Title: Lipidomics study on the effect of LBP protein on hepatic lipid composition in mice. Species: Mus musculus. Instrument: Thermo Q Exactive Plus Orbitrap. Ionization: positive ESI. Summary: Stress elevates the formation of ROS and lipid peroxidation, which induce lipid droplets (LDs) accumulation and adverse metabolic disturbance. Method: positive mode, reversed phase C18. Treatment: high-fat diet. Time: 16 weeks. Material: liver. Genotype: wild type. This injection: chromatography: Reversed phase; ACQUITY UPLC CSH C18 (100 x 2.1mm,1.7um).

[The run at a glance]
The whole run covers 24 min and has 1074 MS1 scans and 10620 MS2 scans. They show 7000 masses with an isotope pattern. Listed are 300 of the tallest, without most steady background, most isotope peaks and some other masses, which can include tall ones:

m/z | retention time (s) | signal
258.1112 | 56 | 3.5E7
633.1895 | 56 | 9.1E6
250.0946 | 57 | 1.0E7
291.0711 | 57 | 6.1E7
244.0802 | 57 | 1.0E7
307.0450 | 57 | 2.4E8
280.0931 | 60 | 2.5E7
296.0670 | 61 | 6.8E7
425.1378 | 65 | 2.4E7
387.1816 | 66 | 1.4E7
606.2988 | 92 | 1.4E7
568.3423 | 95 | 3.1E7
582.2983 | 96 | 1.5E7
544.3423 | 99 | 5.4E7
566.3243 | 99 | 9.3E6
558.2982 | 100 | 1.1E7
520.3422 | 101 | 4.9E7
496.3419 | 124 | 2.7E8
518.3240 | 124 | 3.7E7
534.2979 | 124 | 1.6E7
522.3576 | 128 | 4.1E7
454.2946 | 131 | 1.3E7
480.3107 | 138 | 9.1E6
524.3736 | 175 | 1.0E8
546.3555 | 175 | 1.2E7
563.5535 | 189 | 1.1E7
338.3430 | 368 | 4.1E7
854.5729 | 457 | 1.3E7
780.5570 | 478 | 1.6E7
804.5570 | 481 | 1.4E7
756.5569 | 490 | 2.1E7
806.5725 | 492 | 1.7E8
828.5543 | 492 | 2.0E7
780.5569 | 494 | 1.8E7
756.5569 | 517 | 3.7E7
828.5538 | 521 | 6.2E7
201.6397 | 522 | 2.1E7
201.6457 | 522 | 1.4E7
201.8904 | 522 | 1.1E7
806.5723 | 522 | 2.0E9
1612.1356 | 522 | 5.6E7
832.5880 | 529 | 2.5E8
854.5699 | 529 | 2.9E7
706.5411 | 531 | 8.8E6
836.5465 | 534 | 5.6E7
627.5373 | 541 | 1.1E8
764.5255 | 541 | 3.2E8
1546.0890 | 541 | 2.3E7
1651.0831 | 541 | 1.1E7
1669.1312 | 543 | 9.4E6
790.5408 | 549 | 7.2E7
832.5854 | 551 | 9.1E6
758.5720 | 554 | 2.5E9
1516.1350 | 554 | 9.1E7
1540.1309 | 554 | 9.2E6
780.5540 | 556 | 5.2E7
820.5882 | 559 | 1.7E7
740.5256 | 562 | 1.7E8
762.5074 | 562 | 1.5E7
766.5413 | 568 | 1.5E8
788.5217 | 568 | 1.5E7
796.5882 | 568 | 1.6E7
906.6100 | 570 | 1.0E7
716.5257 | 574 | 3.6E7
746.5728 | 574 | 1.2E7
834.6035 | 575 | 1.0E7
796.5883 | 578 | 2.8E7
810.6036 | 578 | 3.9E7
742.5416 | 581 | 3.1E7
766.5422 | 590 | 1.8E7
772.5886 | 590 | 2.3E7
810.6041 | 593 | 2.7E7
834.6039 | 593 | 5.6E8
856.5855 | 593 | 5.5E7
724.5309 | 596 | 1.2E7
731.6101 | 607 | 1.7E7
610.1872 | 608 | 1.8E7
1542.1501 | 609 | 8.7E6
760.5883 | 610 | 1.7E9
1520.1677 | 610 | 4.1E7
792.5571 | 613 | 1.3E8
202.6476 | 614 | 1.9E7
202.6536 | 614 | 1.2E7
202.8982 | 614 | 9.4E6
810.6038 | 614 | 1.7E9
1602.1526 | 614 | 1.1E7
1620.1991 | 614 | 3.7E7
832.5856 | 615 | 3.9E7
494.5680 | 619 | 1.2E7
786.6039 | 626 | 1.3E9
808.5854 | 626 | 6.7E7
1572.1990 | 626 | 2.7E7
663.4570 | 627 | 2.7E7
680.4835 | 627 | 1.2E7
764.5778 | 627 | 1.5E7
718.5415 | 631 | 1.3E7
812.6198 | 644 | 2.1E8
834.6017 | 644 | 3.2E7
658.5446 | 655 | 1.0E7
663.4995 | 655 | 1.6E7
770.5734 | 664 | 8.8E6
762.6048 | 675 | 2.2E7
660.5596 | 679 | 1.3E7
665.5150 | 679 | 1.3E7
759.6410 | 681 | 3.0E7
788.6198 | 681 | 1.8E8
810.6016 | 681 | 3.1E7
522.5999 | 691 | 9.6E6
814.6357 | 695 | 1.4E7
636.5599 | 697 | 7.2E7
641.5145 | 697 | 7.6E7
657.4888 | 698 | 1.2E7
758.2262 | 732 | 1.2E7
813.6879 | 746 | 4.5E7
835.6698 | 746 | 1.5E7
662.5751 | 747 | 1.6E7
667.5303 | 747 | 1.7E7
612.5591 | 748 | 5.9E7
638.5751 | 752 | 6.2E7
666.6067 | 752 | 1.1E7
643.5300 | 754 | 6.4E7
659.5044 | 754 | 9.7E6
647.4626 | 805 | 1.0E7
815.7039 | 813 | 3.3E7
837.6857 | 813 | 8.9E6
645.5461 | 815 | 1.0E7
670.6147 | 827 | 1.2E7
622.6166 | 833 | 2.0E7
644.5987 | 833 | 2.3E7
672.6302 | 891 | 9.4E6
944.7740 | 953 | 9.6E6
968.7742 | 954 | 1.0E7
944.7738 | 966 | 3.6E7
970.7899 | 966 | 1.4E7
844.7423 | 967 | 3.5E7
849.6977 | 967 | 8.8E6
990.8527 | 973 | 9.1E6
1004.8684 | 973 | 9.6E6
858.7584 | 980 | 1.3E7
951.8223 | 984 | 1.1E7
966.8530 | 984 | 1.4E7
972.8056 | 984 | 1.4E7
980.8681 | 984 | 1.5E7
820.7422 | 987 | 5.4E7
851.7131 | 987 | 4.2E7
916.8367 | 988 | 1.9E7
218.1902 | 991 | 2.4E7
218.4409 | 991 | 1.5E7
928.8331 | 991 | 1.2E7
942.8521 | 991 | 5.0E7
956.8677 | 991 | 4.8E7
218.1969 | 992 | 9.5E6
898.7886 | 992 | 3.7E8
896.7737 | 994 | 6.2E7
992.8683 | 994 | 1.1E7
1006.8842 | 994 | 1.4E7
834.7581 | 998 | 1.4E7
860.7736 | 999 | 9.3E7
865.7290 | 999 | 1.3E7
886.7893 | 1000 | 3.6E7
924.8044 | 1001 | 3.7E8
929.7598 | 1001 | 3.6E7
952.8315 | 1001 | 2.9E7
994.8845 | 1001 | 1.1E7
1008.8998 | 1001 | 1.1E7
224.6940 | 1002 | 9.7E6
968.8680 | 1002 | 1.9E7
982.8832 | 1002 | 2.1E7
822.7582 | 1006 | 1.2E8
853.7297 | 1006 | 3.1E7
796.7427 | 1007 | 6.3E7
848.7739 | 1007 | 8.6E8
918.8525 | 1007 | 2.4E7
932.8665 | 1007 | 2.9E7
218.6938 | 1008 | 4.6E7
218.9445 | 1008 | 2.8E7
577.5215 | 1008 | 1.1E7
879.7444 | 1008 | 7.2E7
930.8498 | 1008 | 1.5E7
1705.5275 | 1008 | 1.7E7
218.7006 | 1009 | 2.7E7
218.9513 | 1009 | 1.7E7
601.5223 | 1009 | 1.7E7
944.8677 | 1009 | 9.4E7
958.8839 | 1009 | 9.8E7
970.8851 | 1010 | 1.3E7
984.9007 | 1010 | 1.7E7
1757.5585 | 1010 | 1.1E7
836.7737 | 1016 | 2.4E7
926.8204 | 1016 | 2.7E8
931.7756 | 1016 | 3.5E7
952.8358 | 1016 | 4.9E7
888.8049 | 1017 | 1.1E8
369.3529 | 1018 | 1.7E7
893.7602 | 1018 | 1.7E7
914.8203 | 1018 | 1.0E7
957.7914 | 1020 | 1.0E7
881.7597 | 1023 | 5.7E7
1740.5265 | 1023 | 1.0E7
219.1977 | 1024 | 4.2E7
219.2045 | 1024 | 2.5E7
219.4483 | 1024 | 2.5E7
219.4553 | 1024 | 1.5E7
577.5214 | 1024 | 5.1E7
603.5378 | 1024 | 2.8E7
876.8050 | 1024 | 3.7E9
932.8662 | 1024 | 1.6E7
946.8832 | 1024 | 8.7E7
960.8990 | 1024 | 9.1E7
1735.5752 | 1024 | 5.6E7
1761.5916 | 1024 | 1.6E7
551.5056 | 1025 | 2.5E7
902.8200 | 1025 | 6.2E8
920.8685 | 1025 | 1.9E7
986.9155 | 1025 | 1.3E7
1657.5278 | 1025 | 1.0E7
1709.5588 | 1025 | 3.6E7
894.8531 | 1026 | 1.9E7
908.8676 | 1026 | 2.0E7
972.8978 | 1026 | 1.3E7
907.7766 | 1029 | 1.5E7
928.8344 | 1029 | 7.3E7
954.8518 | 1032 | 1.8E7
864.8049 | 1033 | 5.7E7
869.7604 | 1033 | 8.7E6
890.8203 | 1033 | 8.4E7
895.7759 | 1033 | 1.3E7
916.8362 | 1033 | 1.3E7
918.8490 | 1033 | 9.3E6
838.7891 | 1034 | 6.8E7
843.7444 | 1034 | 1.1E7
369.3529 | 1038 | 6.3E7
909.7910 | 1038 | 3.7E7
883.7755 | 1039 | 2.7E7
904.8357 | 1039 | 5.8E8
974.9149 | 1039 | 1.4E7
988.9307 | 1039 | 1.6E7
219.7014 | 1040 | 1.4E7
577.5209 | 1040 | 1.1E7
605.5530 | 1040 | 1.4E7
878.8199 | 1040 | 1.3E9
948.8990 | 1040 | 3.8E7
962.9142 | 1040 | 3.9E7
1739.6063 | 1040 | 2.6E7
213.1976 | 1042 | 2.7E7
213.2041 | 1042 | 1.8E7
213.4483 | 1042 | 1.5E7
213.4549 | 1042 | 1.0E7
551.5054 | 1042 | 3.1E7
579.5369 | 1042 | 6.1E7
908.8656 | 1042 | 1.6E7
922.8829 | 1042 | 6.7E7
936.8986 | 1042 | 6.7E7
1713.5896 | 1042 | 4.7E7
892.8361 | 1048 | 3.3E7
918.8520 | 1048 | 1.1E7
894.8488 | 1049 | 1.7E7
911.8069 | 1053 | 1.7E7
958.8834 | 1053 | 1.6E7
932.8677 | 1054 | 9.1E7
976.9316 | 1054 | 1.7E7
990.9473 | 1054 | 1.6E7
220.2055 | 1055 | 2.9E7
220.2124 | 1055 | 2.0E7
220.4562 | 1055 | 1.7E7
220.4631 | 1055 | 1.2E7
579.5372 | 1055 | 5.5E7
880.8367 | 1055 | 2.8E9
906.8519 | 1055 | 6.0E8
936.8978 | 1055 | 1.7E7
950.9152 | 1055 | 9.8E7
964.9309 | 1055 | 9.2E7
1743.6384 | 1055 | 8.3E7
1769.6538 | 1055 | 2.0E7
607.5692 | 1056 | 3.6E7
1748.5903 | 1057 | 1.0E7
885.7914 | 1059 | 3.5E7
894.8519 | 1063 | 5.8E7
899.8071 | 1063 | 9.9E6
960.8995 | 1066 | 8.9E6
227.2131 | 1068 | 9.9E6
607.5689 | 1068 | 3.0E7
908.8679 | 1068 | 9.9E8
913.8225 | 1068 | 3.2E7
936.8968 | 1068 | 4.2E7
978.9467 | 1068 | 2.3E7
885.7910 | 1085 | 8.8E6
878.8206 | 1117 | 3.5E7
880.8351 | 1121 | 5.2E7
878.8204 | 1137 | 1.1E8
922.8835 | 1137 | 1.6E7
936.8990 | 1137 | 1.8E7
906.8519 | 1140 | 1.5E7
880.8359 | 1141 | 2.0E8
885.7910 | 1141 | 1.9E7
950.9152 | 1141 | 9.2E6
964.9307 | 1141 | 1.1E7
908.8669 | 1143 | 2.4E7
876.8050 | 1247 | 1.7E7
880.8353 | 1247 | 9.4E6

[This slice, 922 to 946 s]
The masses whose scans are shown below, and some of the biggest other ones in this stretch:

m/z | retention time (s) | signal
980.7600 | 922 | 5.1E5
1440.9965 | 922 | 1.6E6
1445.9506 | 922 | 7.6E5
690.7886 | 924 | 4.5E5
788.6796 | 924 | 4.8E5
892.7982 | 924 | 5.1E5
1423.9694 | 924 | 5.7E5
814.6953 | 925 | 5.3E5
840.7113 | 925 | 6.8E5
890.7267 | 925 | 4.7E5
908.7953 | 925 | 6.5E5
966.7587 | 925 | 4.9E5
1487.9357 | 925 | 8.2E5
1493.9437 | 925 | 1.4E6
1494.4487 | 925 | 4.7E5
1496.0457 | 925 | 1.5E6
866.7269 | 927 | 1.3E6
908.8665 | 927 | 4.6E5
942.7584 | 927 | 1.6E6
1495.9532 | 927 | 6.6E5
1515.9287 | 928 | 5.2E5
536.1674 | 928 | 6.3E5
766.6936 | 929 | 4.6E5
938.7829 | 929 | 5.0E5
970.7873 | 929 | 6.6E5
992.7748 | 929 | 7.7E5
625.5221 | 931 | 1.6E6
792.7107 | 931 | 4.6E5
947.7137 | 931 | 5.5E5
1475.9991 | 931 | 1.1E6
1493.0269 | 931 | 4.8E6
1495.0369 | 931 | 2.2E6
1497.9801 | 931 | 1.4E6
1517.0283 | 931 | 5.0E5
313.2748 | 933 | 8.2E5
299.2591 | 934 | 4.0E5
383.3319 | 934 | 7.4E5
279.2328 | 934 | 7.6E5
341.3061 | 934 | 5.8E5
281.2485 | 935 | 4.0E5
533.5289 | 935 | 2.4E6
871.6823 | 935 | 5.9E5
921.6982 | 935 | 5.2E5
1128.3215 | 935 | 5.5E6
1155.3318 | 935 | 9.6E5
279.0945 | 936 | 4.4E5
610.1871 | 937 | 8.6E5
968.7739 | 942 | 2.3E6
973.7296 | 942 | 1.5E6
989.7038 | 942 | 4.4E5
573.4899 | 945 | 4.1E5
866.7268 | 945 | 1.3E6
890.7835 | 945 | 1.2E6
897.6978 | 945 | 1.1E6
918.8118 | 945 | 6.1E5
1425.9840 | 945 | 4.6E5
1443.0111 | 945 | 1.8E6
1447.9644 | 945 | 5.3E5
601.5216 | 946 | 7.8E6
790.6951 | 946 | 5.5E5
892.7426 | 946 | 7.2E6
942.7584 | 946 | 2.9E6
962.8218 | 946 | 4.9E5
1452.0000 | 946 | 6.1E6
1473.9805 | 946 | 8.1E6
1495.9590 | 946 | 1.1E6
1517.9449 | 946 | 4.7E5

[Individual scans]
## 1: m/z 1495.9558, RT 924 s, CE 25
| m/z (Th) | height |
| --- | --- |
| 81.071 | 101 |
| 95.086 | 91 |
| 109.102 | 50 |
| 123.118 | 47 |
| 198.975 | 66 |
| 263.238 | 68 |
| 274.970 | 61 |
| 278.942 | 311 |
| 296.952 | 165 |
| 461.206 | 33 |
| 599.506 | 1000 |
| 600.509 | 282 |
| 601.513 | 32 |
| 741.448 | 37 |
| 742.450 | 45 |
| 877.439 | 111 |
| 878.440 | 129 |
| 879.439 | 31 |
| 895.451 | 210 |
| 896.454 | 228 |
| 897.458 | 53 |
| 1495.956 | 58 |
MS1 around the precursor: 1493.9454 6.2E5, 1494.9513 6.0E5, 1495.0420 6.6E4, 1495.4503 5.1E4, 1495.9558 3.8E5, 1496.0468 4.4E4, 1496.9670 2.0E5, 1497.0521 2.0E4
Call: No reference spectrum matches. No confident formula. By mass alone: 109.102 C8H13+, 95.086 C7H11+, 81.071 C6H9+.

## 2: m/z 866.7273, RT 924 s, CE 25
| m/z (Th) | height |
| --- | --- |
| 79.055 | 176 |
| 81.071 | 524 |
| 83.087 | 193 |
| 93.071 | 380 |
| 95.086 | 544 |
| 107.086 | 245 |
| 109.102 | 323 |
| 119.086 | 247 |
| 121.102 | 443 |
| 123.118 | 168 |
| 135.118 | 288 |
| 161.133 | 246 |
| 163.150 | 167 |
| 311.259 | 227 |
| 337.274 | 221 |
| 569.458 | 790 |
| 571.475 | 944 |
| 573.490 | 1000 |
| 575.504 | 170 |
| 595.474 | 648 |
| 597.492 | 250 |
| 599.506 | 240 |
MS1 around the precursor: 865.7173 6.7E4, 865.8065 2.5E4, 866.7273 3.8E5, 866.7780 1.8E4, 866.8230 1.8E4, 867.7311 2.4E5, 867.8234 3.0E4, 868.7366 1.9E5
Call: [M+NH4]+ of TG 52:7, C55H92O6 (rule-based lipid annotation).
Annotated peaks:
m/z 79.055 C6H7+
m/z 81.071 C6H9+
m/z 83.087 C6H11+
m/z 93.071 C7H9+
m/z 95.086 C7H11+
m/z 107.086 C8H11+
m/z 109.102 C8H13+
m/z 119.086 C9H11+
m/z 121.102 C9H13+
m/z 123.118 C9H15+
m/z 135.118 C10H15+
m/z 161.133 C12H17+
m/z 163.150 C12H19+
m/z 571.475 C37H63O4+
m/z 597.492 C39H65O4+

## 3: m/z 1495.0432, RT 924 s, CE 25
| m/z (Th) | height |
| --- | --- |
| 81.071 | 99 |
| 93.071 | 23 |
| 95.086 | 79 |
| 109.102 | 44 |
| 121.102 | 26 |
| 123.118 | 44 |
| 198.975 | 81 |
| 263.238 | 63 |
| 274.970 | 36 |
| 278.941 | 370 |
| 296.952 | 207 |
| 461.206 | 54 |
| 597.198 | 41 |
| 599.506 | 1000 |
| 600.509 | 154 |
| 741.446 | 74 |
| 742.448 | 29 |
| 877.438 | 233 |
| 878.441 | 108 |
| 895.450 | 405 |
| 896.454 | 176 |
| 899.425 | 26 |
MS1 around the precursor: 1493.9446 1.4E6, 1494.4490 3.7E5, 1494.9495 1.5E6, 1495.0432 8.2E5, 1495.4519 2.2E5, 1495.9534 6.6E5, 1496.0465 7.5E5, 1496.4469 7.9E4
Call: Ion formula probably C83H150NO17P2+. This scan alone may not settle the call. Much of the strong signal is not assigned to this ion. The spectrum may be mixed.

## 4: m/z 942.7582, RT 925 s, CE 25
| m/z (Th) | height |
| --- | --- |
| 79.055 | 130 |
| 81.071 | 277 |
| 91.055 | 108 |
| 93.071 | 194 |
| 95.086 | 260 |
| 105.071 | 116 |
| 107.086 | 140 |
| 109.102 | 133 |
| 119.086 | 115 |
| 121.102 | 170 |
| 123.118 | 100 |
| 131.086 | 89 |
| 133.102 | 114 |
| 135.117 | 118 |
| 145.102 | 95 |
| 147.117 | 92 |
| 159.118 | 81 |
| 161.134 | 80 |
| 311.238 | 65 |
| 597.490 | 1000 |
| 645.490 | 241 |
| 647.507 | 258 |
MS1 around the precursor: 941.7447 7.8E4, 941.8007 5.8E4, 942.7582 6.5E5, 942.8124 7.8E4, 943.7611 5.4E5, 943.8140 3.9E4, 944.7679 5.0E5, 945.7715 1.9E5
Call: Level 3: TG 58:11 | C61H96O6 | [M+NH4]+. Only the total of carbons and double bonds is known.
Annotated peaks:
m/z 79.055 C6H7+
m/z 81.071 C6H9+
m/z 91.055 C7H7+
m/z 93.071 C7H9+
m/z 95.086 C7H11+
m/z 105.071 C8H9+
m/z 107.086 C8H11+
m/z 109.102 C8H13+
m/z 119.086 C9H11+
m/z 121.102 C9H13+
m/z 123.118 C9H15+
m/z 131.086 C10H11+
m/z 133.102 C10H13+
m/z 135.117 C10H15+
m/z 145.102 C11H13+
m/z 147.117 C11H15+
m/z 159.118 C12H15+
m/z 161.134 C12H17+
m/z 311.238 C22H31O+
m/z 647.507 C43H67O4+

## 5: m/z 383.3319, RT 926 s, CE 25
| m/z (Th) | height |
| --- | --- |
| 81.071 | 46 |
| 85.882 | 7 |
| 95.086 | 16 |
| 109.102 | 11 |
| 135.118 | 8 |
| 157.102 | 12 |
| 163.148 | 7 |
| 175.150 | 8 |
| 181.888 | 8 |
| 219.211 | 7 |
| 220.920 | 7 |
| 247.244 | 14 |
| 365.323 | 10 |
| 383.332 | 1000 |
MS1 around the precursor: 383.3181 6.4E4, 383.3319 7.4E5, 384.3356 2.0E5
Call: Ion formula C27H43O+; adduct and structure open. Estimated probability 1.00. Class: Steroids and steroid derivatives.
Annotated peaks:
m/z 81.071 C6H9+
m/z 95.086 C7H11+
m/z 109.102 C8H13+
m/z 135.118 C10H15+
m/z 157.102 C12H13+
m/z 175.150 C13H19+
m/z 247.244 C18H31+
m/z 365.323 C27H41+ loss of H2O
m/z 383.332 precursor

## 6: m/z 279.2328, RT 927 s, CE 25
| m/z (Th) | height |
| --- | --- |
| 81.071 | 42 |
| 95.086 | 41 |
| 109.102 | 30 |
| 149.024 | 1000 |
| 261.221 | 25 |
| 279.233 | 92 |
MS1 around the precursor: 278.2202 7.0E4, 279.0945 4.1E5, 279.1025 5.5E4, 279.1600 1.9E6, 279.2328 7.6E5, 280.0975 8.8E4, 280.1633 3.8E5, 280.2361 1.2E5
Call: Ion formula C18H31O2+; adduct and structure open. Much of the strong signal is not assigned to this ion. The spectrum may be mixed.

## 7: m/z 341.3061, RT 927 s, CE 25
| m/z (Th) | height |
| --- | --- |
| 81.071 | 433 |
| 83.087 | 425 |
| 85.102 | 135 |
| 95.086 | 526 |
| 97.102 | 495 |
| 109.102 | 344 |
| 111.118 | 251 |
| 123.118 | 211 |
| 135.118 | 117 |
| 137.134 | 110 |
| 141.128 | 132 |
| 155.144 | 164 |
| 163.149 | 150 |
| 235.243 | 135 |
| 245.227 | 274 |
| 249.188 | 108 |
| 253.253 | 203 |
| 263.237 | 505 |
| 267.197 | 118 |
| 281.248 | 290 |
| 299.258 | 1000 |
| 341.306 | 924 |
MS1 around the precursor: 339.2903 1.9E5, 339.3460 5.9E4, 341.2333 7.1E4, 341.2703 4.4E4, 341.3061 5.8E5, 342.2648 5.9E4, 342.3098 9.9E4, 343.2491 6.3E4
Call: Ion formula C21H41O3+; adduct and structure open. May be an in-source fragment. Estimated probability 0.99.
Annotated peaks:
m/z 81.071 C6H9+
m/z 83.087 C6H11+
m/z 85.102 C6H13+
m/z 95.086 C7H11+
m/z 97.102 C7H13+
m/z 109.102 C8H13+
m/z 111.118 C8H15+
m/z 123.118 C9H15+
m/z 135.118 C10H15+
m/z 137.134 C10H17+
m/z 141.128 C9H17O+
m/z 155.144 C10H19O+
m/z 163.149 C12H19+
m/z 341.306 precursor

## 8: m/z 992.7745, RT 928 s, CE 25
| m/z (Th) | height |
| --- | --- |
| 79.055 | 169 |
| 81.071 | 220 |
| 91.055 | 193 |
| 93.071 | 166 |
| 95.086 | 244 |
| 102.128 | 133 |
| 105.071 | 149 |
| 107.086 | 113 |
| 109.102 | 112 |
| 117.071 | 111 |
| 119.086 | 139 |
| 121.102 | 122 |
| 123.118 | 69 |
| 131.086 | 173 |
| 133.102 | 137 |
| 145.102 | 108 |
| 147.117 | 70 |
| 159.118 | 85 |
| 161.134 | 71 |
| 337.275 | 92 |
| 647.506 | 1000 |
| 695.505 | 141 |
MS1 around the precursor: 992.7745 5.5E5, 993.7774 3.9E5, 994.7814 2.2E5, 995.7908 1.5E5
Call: Ion formula C65H102NO6+; adduct and structure open. Estimated probability 1.00. Class: Glycerolipids.
Annotated peaks:
m/z 79.055 C6H7+
m/z 81.071 C6H9+
m/z 91.055 C7H7+
m/z 93.071 C7H9+
m/z 95.086 C7H11+
m/z 105.071 C8H9+
m/z 107.086 C8H11+
m/z 109.102 C8H13+
m/z 117.071 C9H9+
m/z 119.086 C9H11+
m/z 121.102 C9H13+
m/z 123.118 C9H15+
m/z 131.086 C10H11+
m/z 133.102 C10H13+
m/z 145.102 C11H13+
m/z 147.117 C11H15+
m/z 159.118 C12H15+
m/z 161.134 C12H17+

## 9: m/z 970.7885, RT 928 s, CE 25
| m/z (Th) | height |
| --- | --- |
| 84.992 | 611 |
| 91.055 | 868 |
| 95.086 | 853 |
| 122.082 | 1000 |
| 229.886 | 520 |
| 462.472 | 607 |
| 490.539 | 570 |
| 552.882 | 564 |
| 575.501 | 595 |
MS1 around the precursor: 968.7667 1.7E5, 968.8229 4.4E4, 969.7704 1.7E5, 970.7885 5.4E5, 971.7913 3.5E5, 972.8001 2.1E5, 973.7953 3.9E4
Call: Ion formula C63H104NO6+; adduct and structure open. Estimated probability 0.97. Class: Glycerolipids. This scan alone may not settle the call.
Annotated peaks:
m/z 84.992 C3HO3+
m/z 91.055 C7H7+
m/z 95.086 C7H11+
m/z 462.472 C31H60NO+
m/z 490.539 C34H68N+

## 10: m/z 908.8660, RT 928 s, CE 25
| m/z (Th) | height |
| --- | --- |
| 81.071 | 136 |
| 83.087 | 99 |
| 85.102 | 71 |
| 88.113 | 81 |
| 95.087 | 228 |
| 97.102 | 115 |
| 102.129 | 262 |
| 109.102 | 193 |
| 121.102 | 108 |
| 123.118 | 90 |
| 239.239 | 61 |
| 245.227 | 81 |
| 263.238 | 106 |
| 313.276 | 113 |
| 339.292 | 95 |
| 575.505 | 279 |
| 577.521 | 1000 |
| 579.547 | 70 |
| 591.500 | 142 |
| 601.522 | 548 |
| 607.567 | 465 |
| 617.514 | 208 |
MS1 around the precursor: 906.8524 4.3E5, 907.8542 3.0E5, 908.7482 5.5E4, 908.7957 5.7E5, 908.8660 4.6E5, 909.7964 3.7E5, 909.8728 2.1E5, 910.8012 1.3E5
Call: Ion formula C57H114NO6+; adduct and structure open. The spectrum may be mixed.

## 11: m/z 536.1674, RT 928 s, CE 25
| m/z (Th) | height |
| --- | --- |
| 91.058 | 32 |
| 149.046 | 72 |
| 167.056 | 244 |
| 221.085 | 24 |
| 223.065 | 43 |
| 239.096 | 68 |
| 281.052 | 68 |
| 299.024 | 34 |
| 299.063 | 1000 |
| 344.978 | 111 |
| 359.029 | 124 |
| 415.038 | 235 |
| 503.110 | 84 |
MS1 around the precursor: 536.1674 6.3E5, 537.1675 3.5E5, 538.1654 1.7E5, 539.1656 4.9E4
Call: Reads as siloxane background ion. Estimated probability 0.95.

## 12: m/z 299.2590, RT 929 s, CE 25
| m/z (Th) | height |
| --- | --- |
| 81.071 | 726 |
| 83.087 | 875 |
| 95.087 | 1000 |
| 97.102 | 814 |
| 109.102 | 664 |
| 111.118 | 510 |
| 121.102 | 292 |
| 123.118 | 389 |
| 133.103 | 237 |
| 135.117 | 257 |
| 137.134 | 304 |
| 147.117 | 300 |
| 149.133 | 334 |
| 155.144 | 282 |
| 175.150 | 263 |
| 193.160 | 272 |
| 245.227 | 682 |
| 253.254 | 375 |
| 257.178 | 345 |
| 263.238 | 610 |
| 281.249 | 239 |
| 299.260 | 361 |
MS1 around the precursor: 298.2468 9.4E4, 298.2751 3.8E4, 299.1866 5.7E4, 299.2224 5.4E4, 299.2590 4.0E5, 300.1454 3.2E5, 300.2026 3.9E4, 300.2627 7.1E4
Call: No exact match. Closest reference: FA 18:2 ([M+H]+ 281.2475), shifted by +18.0106 (+H2O). (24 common, 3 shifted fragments) Ion formula C18H35O3+. The formula is firmer than the structure.
Annotated peaks:
m/z 81.071 C6H9+
m/z 83.087 C6H11+
m/z 95.087 C7H11+
m/z 97.102 C7H13+
m/z 109.102 C8H13+
m/z 111.118 C8H15+
m/z 121.102 C9H13+
m/z 123.118 C9H15+
m/z 133.103 C10H13+
m/z 135.117 C10H15+
m/z 137.134 C10H17+
m/z 147.117 C11H15+
m/z 149.133 C11H17+
m/z 155.144 C10H19O+
m/z 299.260 precursor

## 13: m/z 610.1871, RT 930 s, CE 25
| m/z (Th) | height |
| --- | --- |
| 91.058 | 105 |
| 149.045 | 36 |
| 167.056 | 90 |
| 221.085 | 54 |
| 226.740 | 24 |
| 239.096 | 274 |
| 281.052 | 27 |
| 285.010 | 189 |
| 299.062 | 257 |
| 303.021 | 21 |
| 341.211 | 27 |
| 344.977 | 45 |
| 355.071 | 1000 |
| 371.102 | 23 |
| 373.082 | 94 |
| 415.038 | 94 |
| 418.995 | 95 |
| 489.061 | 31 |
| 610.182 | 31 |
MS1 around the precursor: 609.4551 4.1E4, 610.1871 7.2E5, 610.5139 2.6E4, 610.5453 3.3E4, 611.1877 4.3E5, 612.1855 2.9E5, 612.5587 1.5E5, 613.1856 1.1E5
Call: Reads as siloxane background ion. Estimated probability 0.95.

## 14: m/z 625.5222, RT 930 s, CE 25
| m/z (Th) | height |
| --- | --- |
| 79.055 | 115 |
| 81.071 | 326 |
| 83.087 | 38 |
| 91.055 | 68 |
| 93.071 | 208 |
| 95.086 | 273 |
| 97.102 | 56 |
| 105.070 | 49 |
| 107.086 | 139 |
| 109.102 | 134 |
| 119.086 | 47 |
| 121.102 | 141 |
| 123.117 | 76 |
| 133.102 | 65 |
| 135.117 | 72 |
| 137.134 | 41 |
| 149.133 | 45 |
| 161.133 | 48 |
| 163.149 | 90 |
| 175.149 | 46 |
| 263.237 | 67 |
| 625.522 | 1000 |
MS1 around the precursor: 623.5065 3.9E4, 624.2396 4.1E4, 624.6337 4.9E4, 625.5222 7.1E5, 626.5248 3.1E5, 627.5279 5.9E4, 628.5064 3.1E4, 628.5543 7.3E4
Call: Ion formula C41H69O4+; adduct and structure open. Estimated probability 0.94. Class: Glycerolipids.
Annotated peaks:
m/z 79.055 C6H7+
m/z 81.071 C6H9+
m/z 83.087 C6H11+
m/z 91.055 C7H7+
m/z 93.071 C7H9+
m/z 95.086 C7H11+
m/z 97.102 C7H13+
m/z 105.070 C8H9+
m/z 107.086 C8H11+
m/z 109.102 C8H13+
m/z 119.086 C9H11+
m/z 121.102 C9H13+
m/z 123.117 C9H15+
m/z 133.102 C10H13+
m/z 135.117 C10H15+
m/z 137.134 C10H17+
m/z 149.133 C11H17+
m/z 161.133 C12H17+
m/z 163.149 C12H19+
m/z 175.149 C13H19+
m/z 625.522 precursor

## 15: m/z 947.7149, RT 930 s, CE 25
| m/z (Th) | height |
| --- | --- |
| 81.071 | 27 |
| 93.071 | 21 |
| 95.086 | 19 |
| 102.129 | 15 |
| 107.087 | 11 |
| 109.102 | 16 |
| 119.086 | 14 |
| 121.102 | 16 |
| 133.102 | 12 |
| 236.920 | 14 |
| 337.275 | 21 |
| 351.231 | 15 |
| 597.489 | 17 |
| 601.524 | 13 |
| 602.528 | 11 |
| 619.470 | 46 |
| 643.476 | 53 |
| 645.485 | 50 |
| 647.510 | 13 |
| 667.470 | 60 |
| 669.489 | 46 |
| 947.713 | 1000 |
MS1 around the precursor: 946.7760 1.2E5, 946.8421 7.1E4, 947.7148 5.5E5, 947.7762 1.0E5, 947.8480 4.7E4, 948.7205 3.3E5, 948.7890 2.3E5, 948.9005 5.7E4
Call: Ion formula C61H96NaO6+; adduct and structure open. Estimated probability 0.93. Class: Glycerolipids. This scan alone may not settle the call.
Annotated peaks:
m/z 81.071 C6H9+
m/z 93.071 C7H9+
m/z 95.086 C7H11+
m/z 107.087 C8H11+
m/z 109.102 C8H13+
m/z 119.086 C9H11+
m/z 121.102 C9H13+
m/z 133.102 C10H13+
m/z 337.275 C19H38NaO3+
m/z 351.231 C22H32NaO2+
m/z 597.489 C37H66NaO4+
m/z 601.524 C39H69O4+
m/z 647.510 C43H67O4+
m/z 669.489 C43H66NaO4+
m/z 947.713 precursor

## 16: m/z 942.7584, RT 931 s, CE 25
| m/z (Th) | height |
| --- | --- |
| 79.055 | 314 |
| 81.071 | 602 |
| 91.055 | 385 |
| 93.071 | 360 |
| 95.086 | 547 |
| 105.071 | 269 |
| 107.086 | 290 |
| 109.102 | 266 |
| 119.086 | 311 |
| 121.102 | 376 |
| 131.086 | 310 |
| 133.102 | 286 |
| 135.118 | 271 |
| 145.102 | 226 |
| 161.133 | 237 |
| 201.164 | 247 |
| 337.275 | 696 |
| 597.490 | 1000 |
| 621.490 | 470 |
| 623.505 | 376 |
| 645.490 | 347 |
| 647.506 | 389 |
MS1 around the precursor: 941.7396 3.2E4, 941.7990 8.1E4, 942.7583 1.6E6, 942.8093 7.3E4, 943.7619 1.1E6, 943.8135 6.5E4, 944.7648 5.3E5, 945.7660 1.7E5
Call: [M+NH4]+ of TG 58:11, C61H96O6 (rule-based lipid annotation). Only the total of carbons and double bonds is known.
Annotated peaks:
m/z 79.055 C6H7+
m/z 81.071 C6H9+
m/z 91.055 C7H7+
m/z 93.071 C7H9+
m/z 95.086 C7H11+
m/z 105.071 C8H9+
m/z 107.086 C8H11+
m/z 109.102 C8H13+
m/z 119.086 C9H11+
m/z 121.102 C9H13+
m/z 131.086 C10H11+
m/z 133.102 C10H13+
m/z 135.118 C10H15+
m/z 145.102 C11H13+
m/z 161.133 C12H17+
m/z 647.506 C43H67O4+

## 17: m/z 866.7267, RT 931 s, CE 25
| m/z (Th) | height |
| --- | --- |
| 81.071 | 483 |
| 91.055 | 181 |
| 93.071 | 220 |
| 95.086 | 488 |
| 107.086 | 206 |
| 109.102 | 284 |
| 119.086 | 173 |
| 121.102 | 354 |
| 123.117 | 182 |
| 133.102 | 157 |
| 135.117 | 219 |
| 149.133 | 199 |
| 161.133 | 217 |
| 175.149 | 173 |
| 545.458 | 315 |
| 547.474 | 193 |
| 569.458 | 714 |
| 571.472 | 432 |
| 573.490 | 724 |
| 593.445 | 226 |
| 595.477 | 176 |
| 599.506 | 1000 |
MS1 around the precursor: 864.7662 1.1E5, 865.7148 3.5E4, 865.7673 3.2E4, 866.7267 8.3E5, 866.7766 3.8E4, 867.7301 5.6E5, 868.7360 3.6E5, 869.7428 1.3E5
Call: [M+NH4]+ of TG 52:7, C55H92O6 (rule-based lipid annotation).
Annotated peaks:
m/z 81.071 C6H9+
m/z 91.055 C7H7+
m/z 93.071 C7H9+
m/z 95.086 C7H11+
m/z 107.086 C8H11+
m/z 109.102 C8H13+
m/z 119.086 C9H11+
m/z 121.102 C9H13+
m/z 123.117 C9H15+
m/z 133.102 C10H13+
m/z 135.117 C10H15+
m/z 149.133 C11H17+
m/z 161.133 C12H17+
m/z 175.149 C13H19+
m/z 595.477 C39H63O4+

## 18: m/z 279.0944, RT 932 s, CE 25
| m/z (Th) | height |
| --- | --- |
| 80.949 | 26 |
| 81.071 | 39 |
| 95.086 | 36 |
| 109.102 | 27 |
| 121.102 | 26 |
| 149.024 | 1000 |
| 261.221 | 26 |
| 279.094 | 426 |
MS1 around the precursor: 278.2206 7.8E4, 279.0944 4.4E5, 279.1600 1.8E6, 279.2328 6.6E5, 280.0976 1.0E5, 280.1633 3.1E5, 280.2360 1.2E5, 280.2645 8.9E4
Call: Ion formula probably C18H16OP+. This scan alone may not settle the call. Much of the strong signal is not assigned to this ion. The spectrum may be mixed.

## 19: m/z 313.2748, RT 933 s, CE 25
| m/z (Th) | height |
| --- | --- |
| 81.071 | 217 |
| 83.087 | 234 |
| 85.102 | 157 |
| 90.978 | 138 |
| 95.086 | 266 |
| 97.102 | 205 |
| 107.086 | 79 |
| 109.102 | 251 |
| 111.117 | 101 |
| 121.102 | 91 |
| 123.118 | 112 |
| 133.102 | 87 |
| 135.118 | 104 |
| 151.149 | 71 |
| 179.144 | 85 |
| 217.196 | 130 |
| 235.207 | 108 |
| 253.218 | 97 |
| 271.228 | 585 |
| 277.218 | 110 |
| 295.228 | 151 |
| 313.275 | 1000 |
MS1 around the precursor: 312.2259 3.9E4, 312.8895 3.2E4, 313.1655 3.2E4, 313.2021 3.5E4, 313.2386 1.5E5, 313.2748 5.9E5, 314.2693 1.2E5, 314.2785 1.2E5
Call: Ion formula C19H37O3+; adduct and structure open. May be an in-source fragment. Estimated probability 0.99.
Annotated peaks:
m/z 81.071 C6H9+
m/z 83.087 C6H11+
m/z 85.102 C6H13+
m/z 95.086 C7H11+
m/z 97.102 C7H13+
m/z 107.086 C8H11+
m/z 109.102 C8H13+
m/z 111.117 C8H15+
m/z 121.102 C9H13+
m/z 123.118 C9H15+
m/z 133.102 C10H13+
m/z 135.118 C10H15+
m/z 151.149 C11H19+
m/z 217.196 C16H25+
m/z 235.207 C16H27O+
m/z 253.218 C16H29O2+ loss of C3H8O
m/z 313.275 precursor

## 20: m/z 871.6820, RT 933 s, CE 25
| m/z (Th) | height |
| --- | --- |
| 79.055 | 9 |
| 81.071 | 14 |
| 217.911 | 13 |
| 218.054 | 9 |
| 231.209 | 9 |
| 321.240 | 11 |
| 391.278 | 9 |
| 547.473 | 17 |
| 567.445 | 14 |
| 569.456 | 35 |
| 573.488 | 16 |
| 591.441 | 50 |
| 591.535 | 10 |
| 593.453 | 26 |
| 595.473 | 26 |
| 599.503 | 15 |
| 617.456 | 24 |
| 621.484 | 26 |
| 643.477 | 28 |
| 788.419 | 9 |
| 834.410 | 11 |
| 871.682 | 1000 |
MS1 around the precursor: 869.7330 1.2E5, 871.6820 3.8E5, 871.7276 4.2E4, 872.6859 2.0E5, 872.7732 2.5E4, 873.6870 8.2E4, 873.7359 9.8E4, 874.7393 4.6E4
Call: Ion formula probably C55H92NaO6+.

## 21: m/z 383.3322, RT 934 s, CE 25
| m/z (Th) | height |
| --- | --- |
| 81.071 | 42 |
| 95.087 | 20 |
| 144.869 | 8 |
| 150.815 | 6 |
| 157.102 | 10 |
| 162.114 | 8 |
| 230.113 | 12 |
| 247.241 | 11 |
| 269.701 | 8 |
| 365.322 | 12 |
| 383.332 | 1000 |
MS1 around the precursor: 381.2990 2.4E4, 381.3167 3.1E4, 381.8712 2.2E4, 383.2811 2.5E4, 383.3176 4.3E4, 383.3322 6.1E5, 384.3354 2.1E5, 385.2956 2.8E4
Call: Tentatively 3,5-cholestadien-7-one, CC(C)CCCC(C)C1CCC2C3C(=O)C=C4C=CCCC4(C)C3CCC12C or a related isomer (C27H42O, [M+H]+). Estimated probability 0.52. Class: Steroids and steroid derivatives. This scan alone may not settle the call.
Annotated peaks:
m/z 81.071 C6H9+
m/z 95.087 C7H11+
m/z 157.102 C12H13+
m/z 365.322 C27H41+ loss of H2O
m/z 383.332 precursor

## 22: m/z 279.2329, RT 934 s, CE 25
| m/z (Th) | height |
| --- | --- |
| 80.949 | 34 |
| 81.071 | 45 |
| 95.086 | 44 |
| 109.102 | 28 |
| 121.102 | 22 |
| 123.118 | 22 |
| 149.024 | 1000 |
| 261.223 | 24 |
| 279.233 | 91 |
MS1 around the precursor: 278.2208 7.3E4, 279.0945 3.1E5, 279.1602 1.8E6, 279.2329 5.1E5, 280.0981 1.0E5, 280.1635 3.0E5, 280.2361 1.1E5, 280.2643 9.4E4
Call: Ion formula C18H31O2+; adduct and structure open. Much of the strong signal is not assigned to this ion. The spectrum may be mixed.

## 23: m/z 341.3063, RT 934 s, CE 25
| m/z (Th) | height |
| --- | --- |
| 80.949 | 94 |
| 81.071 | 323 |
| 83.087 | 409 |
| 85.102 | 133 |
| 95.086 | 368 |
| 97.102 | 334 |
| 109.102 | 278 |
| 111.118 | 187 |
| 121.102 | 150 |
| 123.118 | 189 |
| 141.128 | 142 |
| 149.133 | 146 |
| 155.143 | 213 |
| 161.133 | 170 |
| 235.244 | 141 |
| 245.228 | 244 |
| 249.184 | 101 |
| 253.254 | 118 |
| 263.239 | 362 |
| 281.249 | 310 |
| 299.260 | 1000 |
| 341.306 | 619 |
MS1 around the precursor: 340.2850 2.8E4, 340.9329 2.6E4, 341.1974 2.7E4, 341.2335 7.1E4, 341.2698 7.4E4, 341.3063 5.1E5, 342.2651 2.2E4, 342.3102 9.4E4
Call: Ion formula C21H41O3+; adduct and structure open. Estimated probability 0.99.
Annotated peaks:
m/z 81.071 C6H9+
m/z 83.087 C6H11+
m/z 85.102 C6H13+
m/z 95.086 C7H11+
m/z 97.102 C7H13+
m/z 109.102 C8H13+
m/z 111.118 C8H15+
m/z 121.102 C9H13+
m/z 123.118 C9H15+
m/z 141.128 C9H17O+
m/z 149.133 C11H17+
m/z 161.133 C12H17+
m/z 235.244 C17H31+
m/z 245.228 C18H29+
m/z 253.254 C17H33O+ loss of C4H8O2
m/z 263.239 C18H31O+
m/z 281.249 C18H33O2+ loss of C3H8O
m/z 299.260 C18H35O3+ loss of C3H6
m/z 341.306 precursor

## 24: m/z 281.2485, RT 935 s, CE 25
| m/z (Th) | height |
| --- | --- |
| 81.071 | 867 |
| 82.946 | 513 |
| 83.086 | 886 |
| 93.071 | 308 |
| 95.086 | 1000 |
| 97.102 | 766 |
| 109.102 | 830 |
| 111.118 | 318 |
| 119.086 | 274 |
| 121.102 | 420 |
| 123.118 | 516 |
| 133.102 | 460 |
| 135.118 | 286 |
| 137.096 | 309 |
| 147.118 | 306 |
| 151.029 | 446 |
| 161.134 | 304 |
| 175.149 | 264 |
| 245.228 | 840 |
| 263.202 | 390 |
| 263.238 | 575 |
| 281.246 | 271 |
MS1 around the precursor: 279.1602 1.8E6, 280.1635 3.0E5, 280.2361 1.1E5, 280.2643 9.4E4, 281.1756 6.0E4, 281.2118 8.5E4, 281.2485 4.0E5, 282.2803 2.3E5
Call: Ion formula C18H33O2+; adduct and structure open. Estimated probability 0.98. Class: Fatty Acyls.
Annotated peaks:
m/z 81.071 C6H9+
m/z 83.086 C6H11+
m/z 93.071 C7H9+
m/z 95.086 C7H11+
m/z 97.102 C7H13+
m/z 109.102 C8H13+
m/z 111.118 C8H15+
m/z 119.086 C9H11+
m/z 121.102 C9H13+
m/z 123.118 C9H15+
m/z 133.102 C10H13+
m/z 135.118 C10H15+
m/z 137.096 C9H13O+
m/z 147.118 C11H15+
m/z 245.228 C18H29+ loss of 2 H2O
m/z 263.238 C18H31O+ loss of H2O

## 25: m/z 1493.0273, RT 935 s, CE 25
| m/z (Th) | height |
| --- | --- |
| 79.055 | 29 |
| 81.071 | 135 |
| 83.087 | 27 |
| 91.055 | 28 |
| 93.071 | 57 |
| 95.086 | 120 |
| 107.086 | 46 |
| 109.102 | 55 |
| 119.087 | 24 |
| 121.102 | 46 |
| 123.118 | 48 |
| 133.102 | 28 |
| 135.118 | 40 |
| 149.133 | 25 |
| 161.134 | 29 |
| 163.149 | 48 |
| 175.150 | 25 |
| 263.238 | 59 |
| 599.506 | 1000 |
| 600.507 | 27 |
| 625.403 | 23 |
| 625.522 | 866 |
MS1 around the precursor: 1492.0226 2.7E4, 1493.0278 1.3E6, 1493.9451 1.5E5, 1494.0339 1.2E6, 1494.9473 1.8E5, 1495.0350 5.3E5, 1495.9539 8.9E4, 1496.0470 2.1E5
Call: Ion formula probably C83H148NO17P2+. Much of the strong signal is not assigned to this ion.

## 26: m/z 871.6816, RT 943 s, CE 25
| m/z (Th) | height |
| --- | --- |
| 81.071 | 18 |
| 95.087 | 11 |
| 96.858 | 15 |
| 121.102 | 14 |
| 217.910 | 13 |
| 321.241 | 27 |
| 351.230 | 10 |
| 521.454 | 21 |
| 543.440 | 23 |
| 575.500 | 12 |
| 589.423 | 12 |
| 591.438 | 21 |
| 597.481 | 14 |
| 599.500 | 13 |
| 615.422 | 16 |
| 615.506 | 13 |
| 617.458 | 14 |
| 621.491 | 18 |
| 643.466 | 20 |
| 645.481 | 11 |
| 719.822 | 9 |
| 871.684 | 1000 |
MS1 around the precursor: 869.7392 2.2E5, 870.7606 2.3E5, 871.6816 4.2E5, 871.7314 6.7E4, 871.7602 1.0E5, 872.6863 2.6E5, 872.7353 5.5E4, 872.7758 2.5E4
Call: Ion formula C55H92NaO6+; adduct and structure open. This scan alone may not settle the call.

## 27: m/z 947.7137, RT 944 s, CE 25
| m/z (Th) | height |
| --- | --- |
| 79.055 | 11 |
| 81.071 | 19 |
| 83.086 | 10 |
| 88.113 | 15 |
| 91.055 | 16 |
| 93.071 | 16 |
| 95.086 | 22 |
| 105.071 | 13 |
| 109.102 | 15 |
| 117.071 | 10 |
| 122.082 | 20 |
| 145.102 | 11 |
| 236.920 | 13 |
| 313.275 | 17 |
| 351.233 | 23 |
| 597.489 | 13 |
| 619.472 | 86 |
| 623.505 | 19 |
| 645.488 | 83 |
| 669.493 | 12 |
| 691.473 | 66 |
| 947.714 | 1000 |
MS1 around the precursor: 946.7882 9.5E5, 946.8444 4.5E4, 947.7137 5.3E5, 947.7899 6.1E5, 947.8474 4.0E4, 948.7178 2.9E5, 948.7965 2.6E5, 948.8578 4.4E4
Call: Ion formula C61H96NaO6+; adduct and structure open. Estimated probability 0.93. Class: Glycerolipids. This scan alone may not settle the call. The spectrum may be mixed.
Annotated peaks:
m/z 79.055 C6H7+
m/z 81.071 C6H9+
m/z 83.086 C6H11+
m/z 91.055 C7H7+
m/z 93.071 C7H9+
m/z 95.086 C7H11+
m/z 105.071 C8H9+
m/z 109.102 C8H13+
m/z 117.071 C9H9+
m/z 145.102 C11H13+
m/z 313.275 C19H37O3+
m/z 351.233 C22H32NaO2+
m/z 597.489 C37H66NaO4+
m/z 623.505 C39H68NaO4+
m/z 691.473 C45H64NaO4+
m/z 947.714 precursor

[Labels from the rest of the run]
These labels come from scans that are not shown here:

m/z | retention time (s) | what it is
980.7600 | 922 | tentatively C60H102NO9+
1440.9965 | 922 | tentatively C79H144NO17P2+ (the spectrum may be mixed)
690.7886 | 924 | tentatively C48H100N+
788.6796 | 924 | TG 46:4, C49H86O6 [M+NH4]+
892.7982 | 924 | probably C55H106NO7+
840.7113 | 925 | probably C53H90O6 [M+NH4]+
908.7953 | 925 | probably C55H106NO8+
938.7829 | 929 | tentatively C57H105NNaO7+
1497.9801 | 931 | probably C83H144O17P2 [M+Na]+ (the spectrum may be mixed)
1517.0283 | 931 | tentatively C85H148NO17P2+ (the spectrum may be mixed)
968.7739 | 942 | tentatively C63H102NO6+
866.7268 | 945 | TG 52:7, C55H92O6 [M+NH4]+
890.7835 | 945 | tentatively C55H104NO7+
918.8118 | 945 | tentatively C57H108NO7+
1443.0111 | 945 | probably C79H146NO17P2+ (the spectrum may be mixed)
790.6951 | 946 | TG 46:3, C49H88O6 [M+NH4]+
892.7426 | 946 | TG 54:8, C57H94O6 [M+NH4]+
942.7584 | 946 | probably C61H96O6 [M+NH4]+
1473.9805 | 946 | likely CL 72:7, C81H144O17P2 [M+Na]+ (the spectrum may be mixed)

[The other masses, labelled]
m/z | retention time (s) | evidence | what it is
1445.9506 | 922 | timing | probably [M+Na]+ of the molecule that gives 1440.9965 (tentatively C79H140O17P2)
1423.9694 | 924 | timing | probably [M+H]+ of the molecule that gives 1440.9965 (tentatively C79H140O17P2)
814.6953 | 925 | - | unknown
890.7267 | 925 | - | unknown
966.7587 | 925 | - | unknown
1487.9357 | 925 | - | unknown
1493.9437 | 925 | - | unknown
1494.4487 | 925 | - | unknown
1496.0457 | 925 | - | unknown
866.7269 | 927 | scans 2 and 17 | TG 52:7, C55H92O6 [M+NH4]+
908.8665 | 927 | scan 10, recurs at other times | probably C57H114NO6+ (the spectrum may be mixed) (perhaps background, or a peak's tail)
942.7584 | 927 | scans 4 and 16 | TG 58:11, C61H96O6 [M+NH4]+
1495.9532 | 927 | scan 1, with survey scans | probably an isotope peak of 1493.9437
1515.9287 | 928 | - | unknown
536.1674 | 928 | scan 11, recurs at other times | probably a siloxane background ion (perhaps background, or a peak's tail)
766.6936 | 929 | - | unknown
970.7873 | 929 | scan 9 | probably C63H104NO6+
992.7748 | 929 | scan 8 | C65H102NO6+
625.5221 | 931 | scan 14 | C41H69O4+
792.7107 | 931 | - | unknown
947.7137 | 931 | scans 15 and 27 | probably C61H96NaO6+
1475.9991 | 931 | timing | probably [M+H]+ of the molecule that gives 1497.9801 (C83H144O17P2)
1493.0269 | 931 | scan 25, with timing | probably [M+NH4]+ of the molecule that gives 1497.9801 (C83H144O17P2)
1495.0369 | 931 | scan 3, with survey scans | probably an isotope peak of 1493.0269, and not the ion that its scan alone suggests
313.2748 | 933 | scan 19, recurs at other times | C19H37O3+ (perhaps background, or a peak's tail)
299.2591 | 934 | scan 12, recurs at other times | C18H35O3+ (perhaps background, or a peak's tail)
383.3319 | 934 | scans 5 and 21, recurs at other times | tentatively 3,5-cholestadien-7-one or an isomer, C27H42O [M+H]+ (perhaps background, or a peak's tail)
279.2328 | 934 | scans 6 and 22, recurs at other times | probably C18H31O2+ (the spectrum may be mixed) (perhaps background, or a peak's tail)
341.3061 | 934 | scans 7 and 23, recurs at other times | C21H41O3+ (perhaps background, or a peak's tail)
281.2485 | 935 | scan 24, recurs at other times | C18H33O2+ (perhaps background, or a peak's tail)
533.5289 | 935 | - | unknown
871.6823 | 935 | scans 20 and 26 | tentatively C55H92NaO6+
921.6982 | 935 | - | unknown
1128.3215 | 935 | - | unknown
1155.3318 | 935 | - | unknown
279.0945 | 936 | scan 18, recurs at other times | tentatively C18H16OP+ (the spectrum may be mixed) (perhaps background, or a peak's tail)
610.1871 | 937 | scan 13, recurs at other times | probably a siloxane background ion (perhaps background, or a peak's tail)
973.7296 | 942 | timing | probably [M+Na]+ of the molecule that gives 968.7739 (tentatively C63H98O6)
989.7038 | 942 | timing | probably [M+K]+ of the molecule that gives 968.7739 (tentatively C63H98O6)
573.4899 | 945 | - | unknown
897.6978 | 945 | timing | probably [M+Na]+ of the molecule that gives 892.7426 (TG 54:8)
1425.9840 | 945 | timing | probably [M+H]+ of the molecule that gives 1443.0111 (C79H142O17P2)
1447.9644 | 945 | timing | probably [M+Na]+ of the molecule that gives 1443.0111 (C79H142O17P2)
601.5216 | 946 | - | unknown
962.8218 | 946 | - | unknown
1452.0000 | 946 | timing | probably [M+H]+ of the molecule that gives 1473.9805 (likely CL 72:7)
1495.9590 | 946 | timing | probably [M+2Na-H]+ of the molecule that gives 1473.9805 (likely CL 72:7)
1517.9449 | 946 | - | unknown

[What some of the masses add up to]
- At 922 s, 3 masses probably come from one molecule, C79H140O17P2: 1440.9965 [M+NH4]+, 1423.9694 [M+H]+ and 1445.9506 [M+Na]+.
- At 931 s, 3 masses probably come from one molecule, C83H144O17P2: 1497.9801 [M+Na]+, 1475.9991 [M+H]+ and 1493.0269 [M+NH4]+.
- At 942 s, 3 masses probably come from one molecule, C63H98O6: 968.7739 [M+NH4]+, 973.7296 [M+Na]+ and 989.7038 [M+K]+.
- At 945 s, 3 masses probably come from one molecule, C79H142O17P2: 1443.0111 [M+NH4]+, 1425.9840 [M+H]+ and 1447.9644 [M+Na]+.
- At 946 s, 3 masses probably come from one molecule, likely CL 72:7 (C81H144O17P2): 1473.9805 [M+Na]+, 1452.0000 [M+H]+ and 1495.9590 [M+2Na-H]+.
- At 946 s, 2 masses probably come from one molecule, TG 54:8 (C57H94O6): 892.7426 [M+NH4]+ and 897.6978 [M+Na]+.